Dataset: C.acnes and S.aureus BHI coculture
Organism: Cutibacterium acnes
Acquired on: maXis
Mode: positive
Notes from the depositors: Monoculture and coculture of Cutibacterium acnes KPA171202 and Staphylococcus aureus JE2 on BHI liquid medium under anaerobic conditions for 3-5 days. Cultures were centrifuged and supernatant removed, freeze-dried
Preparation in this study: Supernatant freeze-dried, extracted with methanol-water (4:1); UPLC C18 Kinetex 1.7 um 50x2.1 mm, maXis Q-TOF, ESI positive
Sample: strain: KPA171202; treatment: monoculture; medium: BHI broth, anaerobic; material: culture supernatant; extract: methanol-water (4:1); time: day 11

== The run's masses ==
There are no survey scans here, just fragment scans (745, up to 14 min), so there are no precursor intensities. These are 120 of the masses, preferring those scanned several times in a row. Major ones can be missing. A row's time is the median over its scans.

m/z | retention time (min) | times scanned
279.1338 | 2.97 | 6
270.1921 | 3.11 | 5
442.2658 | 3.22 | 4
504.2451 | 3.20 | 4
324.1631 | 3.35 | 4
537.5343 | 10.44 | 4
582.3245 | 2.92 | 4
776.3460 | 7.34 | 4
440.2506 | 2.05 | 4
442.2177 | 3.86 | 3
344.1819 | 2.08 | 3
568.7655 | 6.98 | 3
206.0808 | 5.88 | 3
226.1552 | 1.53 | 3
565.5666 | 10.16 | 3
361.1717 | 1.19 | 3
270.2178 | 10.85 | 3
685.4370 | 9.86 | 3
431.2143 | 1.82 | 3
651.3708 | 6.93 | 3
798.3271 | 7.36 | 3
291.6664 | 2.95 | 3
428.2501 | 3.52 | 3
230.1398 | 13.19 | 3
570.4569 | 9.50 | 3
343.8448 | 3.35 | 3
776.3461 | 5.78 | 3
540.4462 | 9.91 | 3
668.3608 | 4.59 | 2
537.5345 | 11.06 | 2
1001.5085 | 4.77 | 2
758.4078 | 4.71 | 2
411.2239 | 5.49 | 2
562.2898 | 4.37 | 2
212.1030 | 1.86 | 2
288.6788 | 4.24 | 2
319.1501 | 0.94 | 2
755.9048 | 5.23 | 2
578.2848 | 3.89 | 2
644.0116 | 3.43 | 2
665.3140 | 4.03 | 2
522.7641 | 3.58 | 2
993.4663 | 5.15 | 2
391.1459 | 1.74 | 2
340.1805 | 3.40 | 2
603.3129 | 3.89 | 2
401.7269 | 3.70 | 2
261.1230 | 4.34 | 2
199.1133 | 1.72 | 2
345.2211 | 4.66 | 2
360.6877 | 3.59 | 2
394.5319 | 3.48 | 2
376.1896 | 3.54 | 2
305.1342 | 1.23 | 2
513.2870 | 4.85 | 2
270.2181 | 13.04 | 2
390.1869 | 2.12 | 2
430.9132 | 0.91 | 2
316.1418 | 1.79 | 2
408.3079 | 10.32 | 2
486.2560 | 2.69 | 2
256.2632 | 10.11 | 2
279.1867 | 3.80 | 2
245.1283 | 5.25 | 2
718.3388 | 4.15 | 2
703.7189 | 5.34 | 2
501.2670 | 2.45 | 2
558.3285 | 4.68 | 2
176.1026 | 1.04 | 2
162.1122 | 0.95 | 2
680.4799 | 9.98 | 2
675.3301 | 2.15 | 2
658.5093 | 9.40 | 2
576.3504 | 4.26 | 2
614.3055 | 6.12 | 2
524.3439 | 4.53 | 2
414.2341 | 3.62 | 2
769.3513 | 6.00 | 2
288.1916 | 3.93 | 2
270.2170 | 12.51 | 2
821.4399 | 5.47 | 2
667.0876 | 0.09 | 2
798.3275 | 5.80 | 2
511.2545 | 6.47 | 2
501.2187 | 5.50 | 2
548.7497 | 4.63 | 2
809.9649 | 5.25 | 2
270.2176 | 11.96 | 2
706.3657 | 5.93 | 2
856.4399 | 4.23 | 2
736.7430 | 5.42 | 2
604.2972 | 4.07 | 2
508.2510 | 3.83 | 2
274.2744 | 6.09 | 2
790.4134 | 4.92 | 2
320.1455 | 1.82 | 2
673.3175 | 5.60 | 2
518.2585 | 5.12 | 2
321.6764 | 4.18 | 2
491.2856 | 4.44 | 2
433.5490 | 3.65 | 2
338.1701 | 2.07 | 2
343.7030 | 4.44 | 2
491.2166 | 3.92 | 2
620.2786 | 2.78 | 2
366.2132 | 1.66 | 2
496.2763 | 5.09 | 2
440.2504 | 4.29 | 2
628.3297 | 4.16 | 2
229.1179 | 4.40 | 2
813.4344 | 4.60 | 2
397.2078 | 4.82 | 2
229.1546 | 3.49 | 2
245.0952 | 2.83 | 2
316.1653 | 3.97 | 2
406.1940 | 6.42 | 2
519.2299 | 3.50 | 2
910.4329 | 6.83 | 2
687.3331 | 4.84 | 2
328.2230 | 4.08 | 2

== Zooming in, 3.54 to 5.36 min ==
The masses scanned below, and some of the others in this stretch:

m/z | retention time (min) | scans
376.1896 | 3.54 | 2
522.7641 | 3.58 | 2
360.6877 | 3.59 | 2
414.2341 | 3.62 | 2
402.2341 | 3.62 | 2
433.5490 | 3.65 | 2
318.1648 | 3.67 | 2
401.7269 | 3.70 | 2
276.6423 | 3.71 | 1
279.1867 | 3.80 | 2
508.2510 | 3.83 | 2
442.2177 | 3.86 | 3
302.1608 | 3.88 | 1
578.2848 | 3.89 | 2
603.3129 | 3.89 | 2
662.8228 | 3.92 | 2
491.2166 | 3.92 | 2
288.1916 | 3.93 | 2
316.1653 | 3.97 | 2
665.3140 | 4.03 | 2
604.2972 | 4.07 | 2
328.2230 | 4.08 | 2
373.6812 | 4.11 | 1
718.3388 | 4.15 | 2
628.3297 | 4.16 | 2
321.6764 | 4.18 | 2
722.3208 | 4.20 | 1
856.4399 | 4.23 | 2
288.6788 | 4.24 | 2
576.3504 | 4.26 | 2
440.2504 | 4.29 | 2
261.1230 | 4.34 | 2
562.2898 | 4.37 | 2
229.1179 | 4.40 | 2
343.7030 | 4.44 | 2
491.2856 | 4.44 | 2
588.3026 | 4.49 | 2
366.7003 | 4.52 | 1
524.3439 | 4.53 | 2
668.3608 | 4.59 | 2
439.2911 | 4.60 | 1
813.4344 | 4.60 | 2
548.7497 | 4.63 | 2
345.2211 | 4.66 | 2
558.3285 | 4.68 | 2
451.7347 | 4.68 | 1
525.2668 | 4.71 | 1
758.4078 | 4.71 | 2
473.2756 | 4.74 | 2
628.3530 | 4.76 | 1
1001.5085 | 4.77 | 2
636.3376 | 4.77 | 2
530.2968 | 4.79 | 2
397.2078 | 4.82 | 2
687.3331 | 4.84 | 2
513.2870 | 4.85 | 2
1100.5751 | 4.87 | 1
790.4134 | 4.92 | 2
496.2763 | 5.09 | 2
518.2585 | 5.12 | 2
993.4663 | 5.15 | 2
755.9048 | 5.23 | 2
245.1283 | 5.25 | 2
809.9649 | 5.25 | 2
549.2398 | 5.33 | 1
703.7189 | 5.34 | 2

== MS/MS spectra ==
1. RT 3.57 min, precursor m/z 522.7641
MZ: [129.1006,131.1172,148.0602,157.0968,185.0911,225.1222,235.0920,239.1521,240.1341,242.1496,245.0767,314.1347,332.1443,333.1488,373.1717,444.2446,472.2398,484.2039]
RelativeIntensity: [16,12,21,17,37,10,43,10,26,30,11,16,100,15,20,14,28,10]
Fragments with one fitting formula: 157.0968 C7H13N2O2+, 148.0602 C5H10NO4+. No formula scored well. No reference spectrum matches.

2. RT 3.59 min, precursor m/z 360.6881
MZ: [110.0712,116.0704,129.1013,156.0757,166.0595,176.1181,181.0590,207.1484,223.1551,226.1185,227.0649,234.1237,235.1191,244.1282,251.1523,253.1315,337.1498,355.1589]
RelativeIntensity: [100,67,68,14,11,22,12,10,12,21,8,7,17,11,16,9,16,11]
Fragments with one fitting formula: 156.0757 C6H10N3O2+, 116.0704 C5H10NO2+, 110.0712 C5H8N3+. Possible markers: 110.0712 (histidine immonium). No formula scored well. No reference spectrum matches.

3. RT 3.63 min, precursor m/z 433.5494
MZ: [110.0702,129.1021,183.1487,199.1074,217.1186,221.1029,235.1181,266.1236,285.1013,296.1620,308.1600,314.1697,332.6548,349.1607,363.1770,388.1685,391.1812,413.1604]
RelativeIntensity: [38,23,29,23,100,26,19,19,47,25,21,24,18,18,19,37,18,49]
Fragments with one fitting formula: 129.1021 C6H13N2O+. No formula scored well. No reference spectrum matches.

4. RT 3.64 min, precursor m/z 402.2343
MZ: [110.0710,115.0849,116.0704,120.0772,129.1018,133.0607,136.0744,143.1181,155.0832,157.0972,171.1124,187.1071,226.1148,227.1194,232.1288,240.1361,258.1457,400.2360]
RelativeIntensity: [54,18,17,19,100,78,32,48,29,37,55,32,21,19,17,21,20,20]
Tentative composition C17H32N5O6+. Estimated probability 0.57.
Assigned peaks:
- 110.0710 = C5H8N3+
- 116.0704 = C5H10NO2+
- 120.0772 = C3H10N3O2+
- 129.1018 = C6H13N2O+
- 133.0607 = C4H9N2O3+
- 143.1181 = C7H15N2O+
- 157.0972 = C7H13N2O2+
- 171.1124 = C8H15N2O2+
- 187.1071 = C8H15N2O3+
- 226.1148 = C5H16N5O5+
- 232.1288 = C9H18N3O4+
- 240.1361 = C14H16N4+•

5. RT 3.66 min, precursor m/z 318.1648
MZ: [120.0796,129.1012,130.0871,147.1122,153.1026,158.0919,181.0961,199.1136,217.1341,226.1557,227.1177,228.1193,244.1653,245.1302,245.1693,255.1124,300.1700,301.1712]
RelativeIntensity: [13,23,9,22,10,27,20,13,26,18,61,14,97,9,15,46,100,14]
Mass differences fit C2H2O3 to 244.1653. Fragments with one fitting formula: 158.0919 C6H12N3O2+, 147.1122 C6H15N2O2+. No formula scored well. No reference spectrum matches.

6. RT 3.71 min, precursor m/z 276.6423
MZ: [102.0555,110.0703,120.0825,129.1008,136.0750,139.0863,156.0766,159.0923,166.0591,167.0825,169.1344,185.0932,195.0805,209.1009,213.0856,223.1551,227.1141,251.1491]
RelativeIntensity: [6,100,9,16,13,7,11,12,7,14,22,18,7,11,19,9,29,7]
No formula scored well. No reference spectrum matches.

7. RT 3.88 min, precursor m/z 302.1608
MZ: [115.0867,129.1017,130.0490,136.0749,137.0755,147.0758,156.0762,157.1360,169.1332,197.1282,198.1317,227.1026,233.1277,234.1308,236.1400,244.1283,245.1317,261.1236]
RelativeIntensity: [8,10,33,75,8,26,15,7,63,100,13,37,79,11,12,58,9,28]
Fragments with one fitting formula: 169.1332 C9H17N2O+, 156.0762 C6H10N3O2+, 130.0490 C5H8NO3+, 129.1017 C6H13N2O+, 115.0867 C5H11N2O+. No formula scored well. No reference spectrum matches.

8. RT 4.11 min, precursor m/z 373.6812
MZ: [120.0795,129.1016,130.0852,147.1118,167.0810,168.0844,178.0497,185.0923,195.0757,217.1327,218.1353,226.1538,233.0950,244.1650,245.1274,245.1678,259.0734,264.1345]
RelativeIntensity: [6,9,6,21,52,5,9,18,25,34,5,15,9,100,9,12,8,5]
Fragments with one fitting formula: 167.0810 C8H11N2O2+, 147.1118 C6H15N2O2+. No formula scored well. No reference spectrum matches.

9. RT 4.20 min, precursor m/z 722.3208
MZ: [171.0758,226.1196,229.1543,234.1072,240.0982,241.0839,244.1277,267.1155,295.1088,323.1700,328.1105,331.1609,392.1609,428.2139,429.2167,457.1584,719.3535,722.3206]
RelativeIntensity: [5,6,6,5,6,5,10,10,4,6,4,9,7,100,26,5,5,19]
Likely formula C32H47N7O10S ([M+H]+, ion C32H48N7O10S+). Estimated probability 0.76.
Candidates for C32H47N7O10S [M+H]+, with the chance of each:
- CS(=O)CCC(N)C(=O)NC(Cc1ccccc1)C(=O)N1CCCC1C(=O)N1CCCC1C(=O)NC(CCC(N)=O)C(=O)NC(CO)C(=O)O (in silico) 20%
- not listed 80%
Assigned peaks:
- 171.0758 = C7H11N2O3+
- 229.1543 = C11H21N2O3+
- 234.1072 = C8H16N3O5+
- 244.1277 = C10H18N3O4+
- 331.1609 = C13H23N4O6+
- 428.2139 = C18H30N5O7+
- 722.3206 = C32H48N7O10S+ precursor

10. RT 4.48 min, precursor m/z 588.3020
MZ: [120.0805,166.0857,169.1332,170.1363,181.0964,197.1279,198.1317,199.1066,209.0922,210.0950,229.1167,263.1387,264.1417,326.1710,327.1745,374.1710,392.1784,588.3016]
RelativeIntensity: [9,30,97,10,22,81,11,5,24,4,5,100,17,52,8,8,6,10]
[M+H]+ of C29H41N5O8; probably CC(C)C(NC(=O)C1CCCN1)C(=O)NC(CCC(=O)O)C(=O)N1CCCC1C(=O)NC(Cc1ccccc1)C(=O)O or a near isomer. Estimated probability 0.80. Likely class: Polypeptides.
Assigned peaks:
- 120.0805 = C8H10N+
- 166.0857 = C9H12NO2+
- 169.1332 = C9H17N2O+
- 181.0964 = C9H13N2O2+
- 197.1279 = C10H17N2O2+
- 199.1066 = C9H15N2O3+
- 209.0922 = C10H13N2O3+
- 263.1387 = C14H19N2O3+
- 326.1710 = C15H24N3O5+
- 374.1710 = C19H24N3O5+
- 588.3016 = C29H42N5O8+ precursor

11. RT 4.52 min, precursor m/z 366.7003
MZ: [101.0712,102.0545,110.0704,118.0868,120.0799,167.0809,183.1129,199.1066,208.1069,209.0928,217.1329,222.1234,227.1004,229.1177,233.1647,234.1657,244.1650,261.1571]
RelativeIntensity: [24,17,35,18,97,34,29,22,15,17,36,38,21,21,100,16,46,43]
Fragments with one fitting formula: 120.0799 C8H10N+, 110.0704 C5H8N3+, 102.0545 C4H8NO2+, 101.0712 C4H9N2O+. Possible markers: 120.0799 (phenylalanine immonium), 110.0704 (histidine immonium). No formula scored well. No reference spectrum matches.

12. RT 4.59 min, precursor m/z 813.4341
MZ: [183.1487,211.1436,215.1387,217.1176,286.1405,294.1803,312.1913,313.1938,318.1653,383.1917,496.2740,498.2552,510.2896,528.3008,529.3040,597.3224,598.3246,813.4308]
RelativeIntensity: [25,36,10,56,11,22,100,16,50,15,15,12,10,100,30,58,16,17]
Likely formula C36H60N8O13 ([M+H]+, ion C36H61N8O13+). Estimated probability 0.92.
Assigned peaks:
- 183.1487 = C10H19N2O+
- 211.1436 = C11H19N2O2+
- 215.1387 = C10H19N2O3+
- 217.1176 = C9H17N2O4+
- 286.1405 = C13H16N7O+
- 294.1803 = C15H24N3O3+
- 813.4308 = C36H61N8O13+ precursor

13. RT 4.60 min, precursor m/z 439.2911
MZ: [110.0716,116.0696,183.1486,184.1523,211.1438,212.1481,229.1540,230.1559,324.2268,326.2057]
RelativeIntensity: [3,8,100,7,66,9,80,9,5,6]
Likely formula C22H38N4O5 ([M+H]+, ion C22H39N4O5+). Estimated probability 0.99. Likely class: Polypeptides.
Candidates for C22H38N4O5 [M+H]+, with the chance of each:
- CCC(C)C(N)C(=O)N1CCCC1C(=O)NC(CC(C)C)C(=O)N1CCCC1C(=O)O (in silico) 7%
- CC(C)CC(N)C(=O)N1CCCC1C(=O)NC(CC(C)C)C(=O)N1CCCC1C(=O)O (in silico) 6%
- CCC(C)C(NC(=O)C1CCCN1C(=O)C(N)CC(C)C)C(=O)N1CCCC1C(=O)O (in silico) 4%
- not listed 83%
Assigned peaks:
- 116.0696 = C5H10NO2+
- 183.1486 = C10H19N2O+
- 211.1438 = C11H19N2O2+
- 229.1540 = C11H21N2O3+
- 324.2268 = C17H30N3O3+
- 326.2057 = C16H28N3O4+

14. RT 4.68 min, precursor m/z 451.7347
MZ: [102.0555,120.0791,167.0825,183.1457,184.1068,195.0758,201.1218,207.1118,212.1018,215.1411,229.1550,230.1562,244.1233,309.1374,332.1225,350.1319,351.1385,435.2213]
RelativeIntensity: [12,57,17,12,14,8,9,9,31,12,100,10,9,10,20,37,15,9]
No formula scored well. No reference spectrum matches.

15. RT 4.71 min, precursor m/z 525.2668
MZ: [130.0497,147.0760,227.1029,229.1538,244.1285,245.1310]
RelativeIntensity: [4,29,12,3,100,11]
Composition C23H37N6O8+; not identified further. Estimated probability 0.93.
Assigned peaks:
- 147.0760 = C5H11N2O3+
- 244.1285 = C10H18N3O4+

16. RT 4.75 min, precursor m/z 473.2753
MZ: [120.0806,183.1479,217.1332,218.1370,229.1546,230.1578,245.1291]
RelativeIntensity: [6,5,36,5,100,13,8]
Composition C25H37N4O5+; not identified further. Estimated probability 1.00.
Assigned peaks:
- 120.0806 = C8H10N+
- 183.1479 = C10H19N2O+
- 217.1332 = C13H17N2O+
- 229.1546 = C11H21N2O3+

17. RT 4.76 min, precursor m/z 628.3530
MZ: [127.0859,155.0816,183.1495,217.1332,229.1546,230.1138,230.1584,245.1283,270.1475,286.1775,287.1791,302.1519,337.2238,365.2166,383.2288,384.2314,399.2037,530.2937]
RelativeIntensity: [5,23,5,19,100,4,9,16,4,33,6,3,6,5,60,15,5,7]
Tentatively Isoleucine, L-prolyl-phenylalanyl-prolylglycyl-prolyl-, CCC(C)C(NC(=O)C1CCCN1C(=O)CNC(=O)C1CCCN1C(=O)C(Cc1ccccc1)NC(=O)C1CCCN1)C(=O)O or a related isomer (C32H46N6O7, [M+H]+). Estimated probability 0.60. Likely class: Polypeptides. What was isolated is the M+1 isotope of that ion.

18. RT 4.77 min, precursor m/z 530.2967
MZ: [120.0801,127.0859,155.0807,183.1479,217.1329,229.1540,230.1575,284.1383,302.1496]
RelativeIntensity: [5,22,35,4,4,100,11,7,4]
Likely formula C27H39N5O6 ([M+H]+, ion C27H40N5O6+). Estimated probability 0.98.
Candidates for C27H39N5O6 [M+H]+, with the chance of each:
- CCC(C)C(NC(=O)C1CCCN1C(=O)C(Cc1ccccc1)NC(=O)C1CCCN1C(=O)CN)C(=O)O 49%
- CC(C)CC(NC(=O)C1CCCN1C(=O)C(Cc1ccccc1)NC(=O)C1CCCN1C(=O)CN)C(=O)O 21%
- not listed 30%
Assigned peaks:
- 120.0801 = C8H10N+
- 127.0859 = C6H11N2O+
- 155.0807 = C7H11N2O2+
- 229.1540 = C11H21N2O3+
- 284.1383 = C16H18N3O2+
- 302.1496 = C16H20N3O3+

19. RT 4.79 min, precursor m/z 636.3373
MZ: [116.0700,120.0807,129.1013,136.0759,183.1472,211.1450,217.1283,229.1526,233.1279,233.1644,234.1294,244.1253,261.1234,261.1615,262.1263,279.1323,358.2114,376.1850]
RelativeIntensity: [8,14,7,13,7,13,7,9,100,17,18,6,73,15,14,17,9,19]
Likely formula C34H45N5O7 ([M+H]+, ion C34H46N5O7+). Estimated probability 0.97.
Candidates for C34H45N5O7 [M+H]+, with the chance of each:
- CCC(C)C(NC(=O)C(N)Cc1ccccc1)C(=O)N1CCCC1C(=O)NC(Cc1ccc(O)cc1)C(=O)N1CCCC1C(=O)O (in silico) 7%
- CC(C)CC(NC(=O)C(N)Cc1ccccc1)C(=O)N1CCCC1C(=O)NC(Cc1ccc(O)cc1)C(=O)N1CCCC1C(=O)O (in silico) 5%
- not listed 88%
Assigned peaks:
- 116.0700 = C5H10NO2+
- 120.0807 = C8H10N+
- 129.1013 = C6H13N2O+
- 136.0759 = C8H10NO+
- 217.1283 = C8H17N4O3+
- 233.1279 = C13H17N2O2+
- 233.1644 = C14H21N2O+
- 244.1253 = C5H18N5O6+
- 261.1234 = C14H17N2O3+
- 279.1323 = C14H19N2O4+
- 358.2114 = C20H28N3O3+
- 376.1850 = C19H26N3O5+

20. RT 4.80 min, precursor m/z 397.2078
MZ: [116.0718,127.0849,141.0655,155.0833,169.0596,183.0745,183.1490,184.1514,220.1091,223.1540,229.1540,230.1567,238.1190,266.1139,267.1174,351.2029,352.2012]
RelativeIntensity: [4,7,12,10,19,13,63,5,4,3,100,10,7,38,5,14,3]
Likely formula C18H28N4O6 ([M+H]+, ion C18H29N4O6+). Estimated probability 0.93.
Candidates for C18H28N4O6 [M+H]+, with the chance of each:
- CCC(C)C(NC(=O)C1CCCN1C(=O)CNC(=O)C1CCC(=O)N1)C(=O)O (in silico) 18%
- CC(C)CC(NC(=O)C1CCCN1C(=O)CNC(=O)C1CCC(=O)N1)C(=O)O (in silico) 5%
- not listed 77%
Assigned peaks:
- 141.0655 = C6H9N2O2+
- 169.0596 = C7H9N2O3+
- 183.1490 = C10H19N2O+
- 229.1540 = C11H21N2O3+
- 351.2029 = C17H27N4O4+ (loss of CH2O2)

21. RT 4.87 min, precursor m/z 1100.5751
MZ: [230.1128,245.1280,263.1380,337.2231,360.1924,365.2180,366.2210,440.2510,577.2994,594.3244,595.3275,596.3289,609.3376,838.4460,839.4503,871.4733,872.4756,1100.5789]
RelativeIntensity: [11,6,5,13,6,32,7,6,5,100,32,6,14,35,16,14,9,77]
Composition C55H78N11O13+; not identified further. Estimated probability 0.98. Likely class: Carboxylic acids and derivatives.
Assigned peaks:
- 230.1128 = C9H16N3O4+
- 245.1280 = C14H17N2O2+
- 263.1380 = C14H19N2O3+
- 337.2231 = C17H29N4O3+
- 1100.5789 = C55H78N11O13+ precursor

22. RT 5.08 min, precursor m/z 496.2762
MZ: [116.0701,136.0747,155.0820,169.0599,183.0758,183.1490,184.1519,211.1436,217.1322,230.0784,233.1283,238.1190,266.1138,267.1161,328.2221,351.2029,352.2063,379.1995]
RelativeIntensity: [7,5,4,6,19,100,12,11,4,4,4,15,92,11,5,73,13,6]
Likely formula C23H37N5O7 ([M+H]+, ion C23H38N5O7+). Estimated probability 0.99. Likely class: Polypeptides.
Candidates for C23H37N5O7 [M+H]+, with the chance of each:
- CCC(C)C(NC(=O)C1CCCN1C(=O)CNC(=O)C1CCC(=O)N1)C(=O)NC(C(=O)O)C(C)C (in silico) 15%
- CC(C)CC(NC(=O)C1CCCN1C(=O)CNC(=O)C1CCC(=O)N1)C(=O)NC(C(=O)O)C(C)C (in silico) 4%
- not listed 81%
Assigned peaks:
- 116.0701 = C5H10NO2+
- 136.0747 = C8H10NO+
- 155.0820 = C7H11N2O2+
- 169.0599 = C7H9N2O3+
- 183.0758 = C8H11N2O3+
- 183.1490 = C10H19N2O+
- 211.1436 = C11H19N2O2+
- 233.1283 = C13H17N2O2+
- 328.2221 = C16H30N3O4+

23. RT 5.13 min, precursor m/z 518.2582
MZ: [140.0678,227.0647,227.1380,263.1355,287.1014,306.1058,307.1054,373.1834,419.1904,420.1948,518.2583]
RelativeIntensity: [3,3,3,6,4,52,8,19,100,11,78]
Elutes with scan 22, and the two masses fit one molecule, C23H37N5O7, as [M+H]+ there and [M+Na]+ here. So this ion is probably C23H37N5NaO7+.
Candidates for C23H37N5O7 [M+Na]+, with the chance of each:
- CCC(C)C(NC(=O)C1CCCN1C(=O)CNC(=O)C1CCC(=O)N1)C(=O)NC(C(=O)O)C(C)C (in silico) 15%
- CC(C)CC(NC(=O)C1CCCN1C(=O)CNC(=O)C1CCC(=O)N1)C(=O)NC(C(=O)O)C(C)C (in silico) 7%
- not listed 78%
Assigned peaks:
- 306.1058 = C12H17N3NaO5+
- 373.1834 = C17H26N4NaO4+
- 518.2583 = C23H37N5NaO7+ precursor

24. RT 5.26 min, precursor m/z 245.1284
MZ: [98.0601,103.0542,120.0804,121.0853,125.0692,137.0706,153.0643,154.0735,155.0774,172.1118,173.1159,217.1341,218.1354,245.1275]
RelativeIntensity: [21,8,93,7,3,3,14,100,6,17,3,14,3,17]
Composition C14H17N2O2+; not identified further. Estimated probability 1.00. Likely class: Carboxylic acids and derivatives.
Assigned peaks:
- 98.0601 = C5H8NO+
- 103.0542 = C8H7+
- 120.0804 = C8H10N+
- 154.0735 = C7H10N2O2+•
- 172.1118 = C12H14N+ (loss of C2H3NO2)
- 245.1275 = C14H17N2O2+ precursor

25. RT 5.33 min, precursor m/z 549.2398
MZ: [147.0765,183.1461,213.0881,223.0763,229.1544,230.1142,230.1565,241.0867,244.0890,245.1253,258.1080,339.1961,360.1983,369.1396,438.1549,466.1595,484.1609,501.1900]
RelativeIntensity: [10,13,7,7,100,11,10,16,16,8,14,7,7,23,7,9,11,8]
Fragments with one fitting formula: 147.0765 C5H11N2O3+. No formula scored well. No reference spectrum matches.

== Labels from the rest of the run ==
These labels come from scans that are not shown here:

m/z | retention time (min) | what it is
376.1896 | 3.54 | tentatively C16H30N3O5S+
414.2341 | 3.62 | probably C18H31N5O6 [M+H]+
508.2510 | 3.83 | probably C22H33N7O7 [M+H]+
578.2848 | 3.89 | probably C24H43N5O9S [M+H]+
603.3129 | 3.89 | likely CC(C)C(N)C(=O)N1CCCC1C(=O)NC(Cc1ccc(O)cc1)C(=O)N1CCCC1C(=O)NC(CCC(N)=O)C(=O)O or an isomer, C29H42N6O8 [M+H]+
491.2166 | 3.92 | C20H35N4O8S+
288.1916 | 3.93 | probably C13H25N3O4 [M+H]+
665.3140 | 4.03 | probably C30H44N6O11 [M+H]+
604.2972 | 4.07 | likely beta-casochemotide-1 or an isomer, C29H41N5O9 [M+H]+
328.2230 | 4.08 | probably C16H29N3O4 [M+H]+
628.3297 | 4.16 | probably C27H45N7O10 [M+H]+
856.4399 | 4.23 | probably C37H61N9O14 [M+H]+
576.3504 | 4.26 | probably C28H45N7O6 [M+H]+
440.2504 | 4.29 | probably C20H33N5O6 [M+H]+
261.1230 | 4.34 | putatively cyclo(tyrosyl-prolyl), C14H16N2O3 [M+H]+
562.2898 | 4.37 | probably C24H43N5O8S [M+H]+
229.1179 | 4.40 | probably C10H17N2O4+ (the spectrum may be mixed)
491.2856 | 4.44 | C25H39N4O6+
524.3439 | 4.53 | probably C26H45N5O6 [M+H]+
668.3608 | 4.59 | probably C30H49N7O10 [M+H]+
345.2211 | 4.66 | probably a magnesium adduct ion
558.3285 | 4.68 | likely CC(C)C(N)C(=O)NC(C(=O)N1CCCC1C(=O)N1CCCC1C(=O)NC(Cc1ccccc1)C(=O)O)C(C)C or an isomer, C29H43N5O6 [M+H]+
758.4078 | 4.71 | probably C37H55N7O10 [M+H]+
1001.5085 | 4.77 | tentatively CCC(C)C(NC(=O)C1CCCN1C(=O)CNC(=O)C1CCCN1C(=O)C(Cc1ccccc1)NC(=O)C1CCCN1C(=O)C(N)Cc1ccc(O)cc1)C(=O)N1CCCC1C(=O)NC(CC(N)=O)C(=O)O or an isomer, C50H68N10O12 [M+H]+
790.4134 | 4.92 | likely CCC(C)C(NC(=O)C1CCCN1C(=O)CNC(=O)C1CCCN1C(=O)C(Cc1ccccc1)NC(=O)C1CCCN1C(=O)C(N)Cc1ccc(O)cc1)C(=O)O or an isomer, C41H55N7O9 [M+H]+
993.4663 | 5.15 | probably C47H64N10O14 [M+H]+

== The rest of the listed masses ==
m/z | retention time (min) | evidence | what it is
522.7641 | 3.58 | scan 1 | unlabelled
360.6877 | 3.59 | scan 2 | unlabelled
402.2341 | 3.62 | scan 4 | tentatively C17H32N5O6+
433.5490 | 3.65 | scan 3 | unlabelled
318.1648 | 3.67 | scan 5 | unlabelled
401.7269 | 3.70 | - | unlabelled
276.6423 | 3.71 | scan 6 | unlabelled
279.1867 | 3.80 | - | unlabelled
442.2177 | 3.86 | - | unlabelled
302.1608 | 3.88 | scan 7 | unlabelled
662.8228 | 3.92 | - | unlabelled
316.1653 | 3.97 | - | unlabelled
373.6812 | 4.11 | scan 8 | unlabelled
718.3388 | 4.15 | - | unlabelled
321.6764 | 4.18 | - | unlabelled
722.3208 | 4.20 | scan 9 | probably C32H47N7O10S [M+H]+
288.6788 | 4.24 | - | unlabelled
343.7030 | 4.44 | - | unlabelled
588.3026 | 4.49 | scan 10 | likely CC(C)C(NC(=O)C1CCCN1)C(=O)NC(CCC(=O)O)C(=O)N1CCCC1C(=O)NC(Cc1ccccc1)C(=O)O or an isomer, C29H41N5O8 [M+H]+
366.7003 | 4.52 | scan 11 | unlabelled
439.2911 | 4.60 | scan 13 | probably C22H38N4O5 [M+H]+
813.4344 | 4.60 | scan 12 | probably C36H60N8O13 [M+H]+
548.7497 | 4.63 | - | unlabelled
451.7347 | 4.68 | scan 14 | unlabelled
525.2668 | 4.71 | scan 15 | C23H37N6O8+
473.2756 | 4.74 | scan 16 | C25H37N4O5+
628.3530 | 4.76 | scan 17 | perhaps an isotope peak of C32H47N6O7+
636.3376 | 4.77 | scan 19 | probably C34H45N5O7 [M+H]+
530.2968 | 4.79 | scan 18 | probably C27H39N5O6 [M+H]+
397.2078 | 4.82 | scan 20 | probably C18H28N4O6 [M+H]+
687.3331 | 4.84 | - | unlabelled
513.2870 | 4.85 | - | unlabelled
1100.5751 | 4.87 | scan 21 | C55H78N11O13+
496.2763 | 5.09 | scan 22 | probably C23H37N5O7 [M+H]+
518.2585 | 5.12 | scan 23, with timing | probably [M+Na]+ of the molecule that gives 496.2763 (C23H37N5O7)
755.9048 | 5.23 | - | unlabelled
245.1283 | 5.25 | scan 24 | C14H17N2O2+
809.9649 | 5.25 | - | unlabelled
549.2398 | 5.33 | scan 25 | unlabelled
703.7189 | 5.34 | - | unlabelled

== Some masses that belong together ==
- At 5.09 min, 2 masses probably come from one molecule, C23H37N5O7: 496.2763 [M+H]+ and 518.2585 [M+Na]+.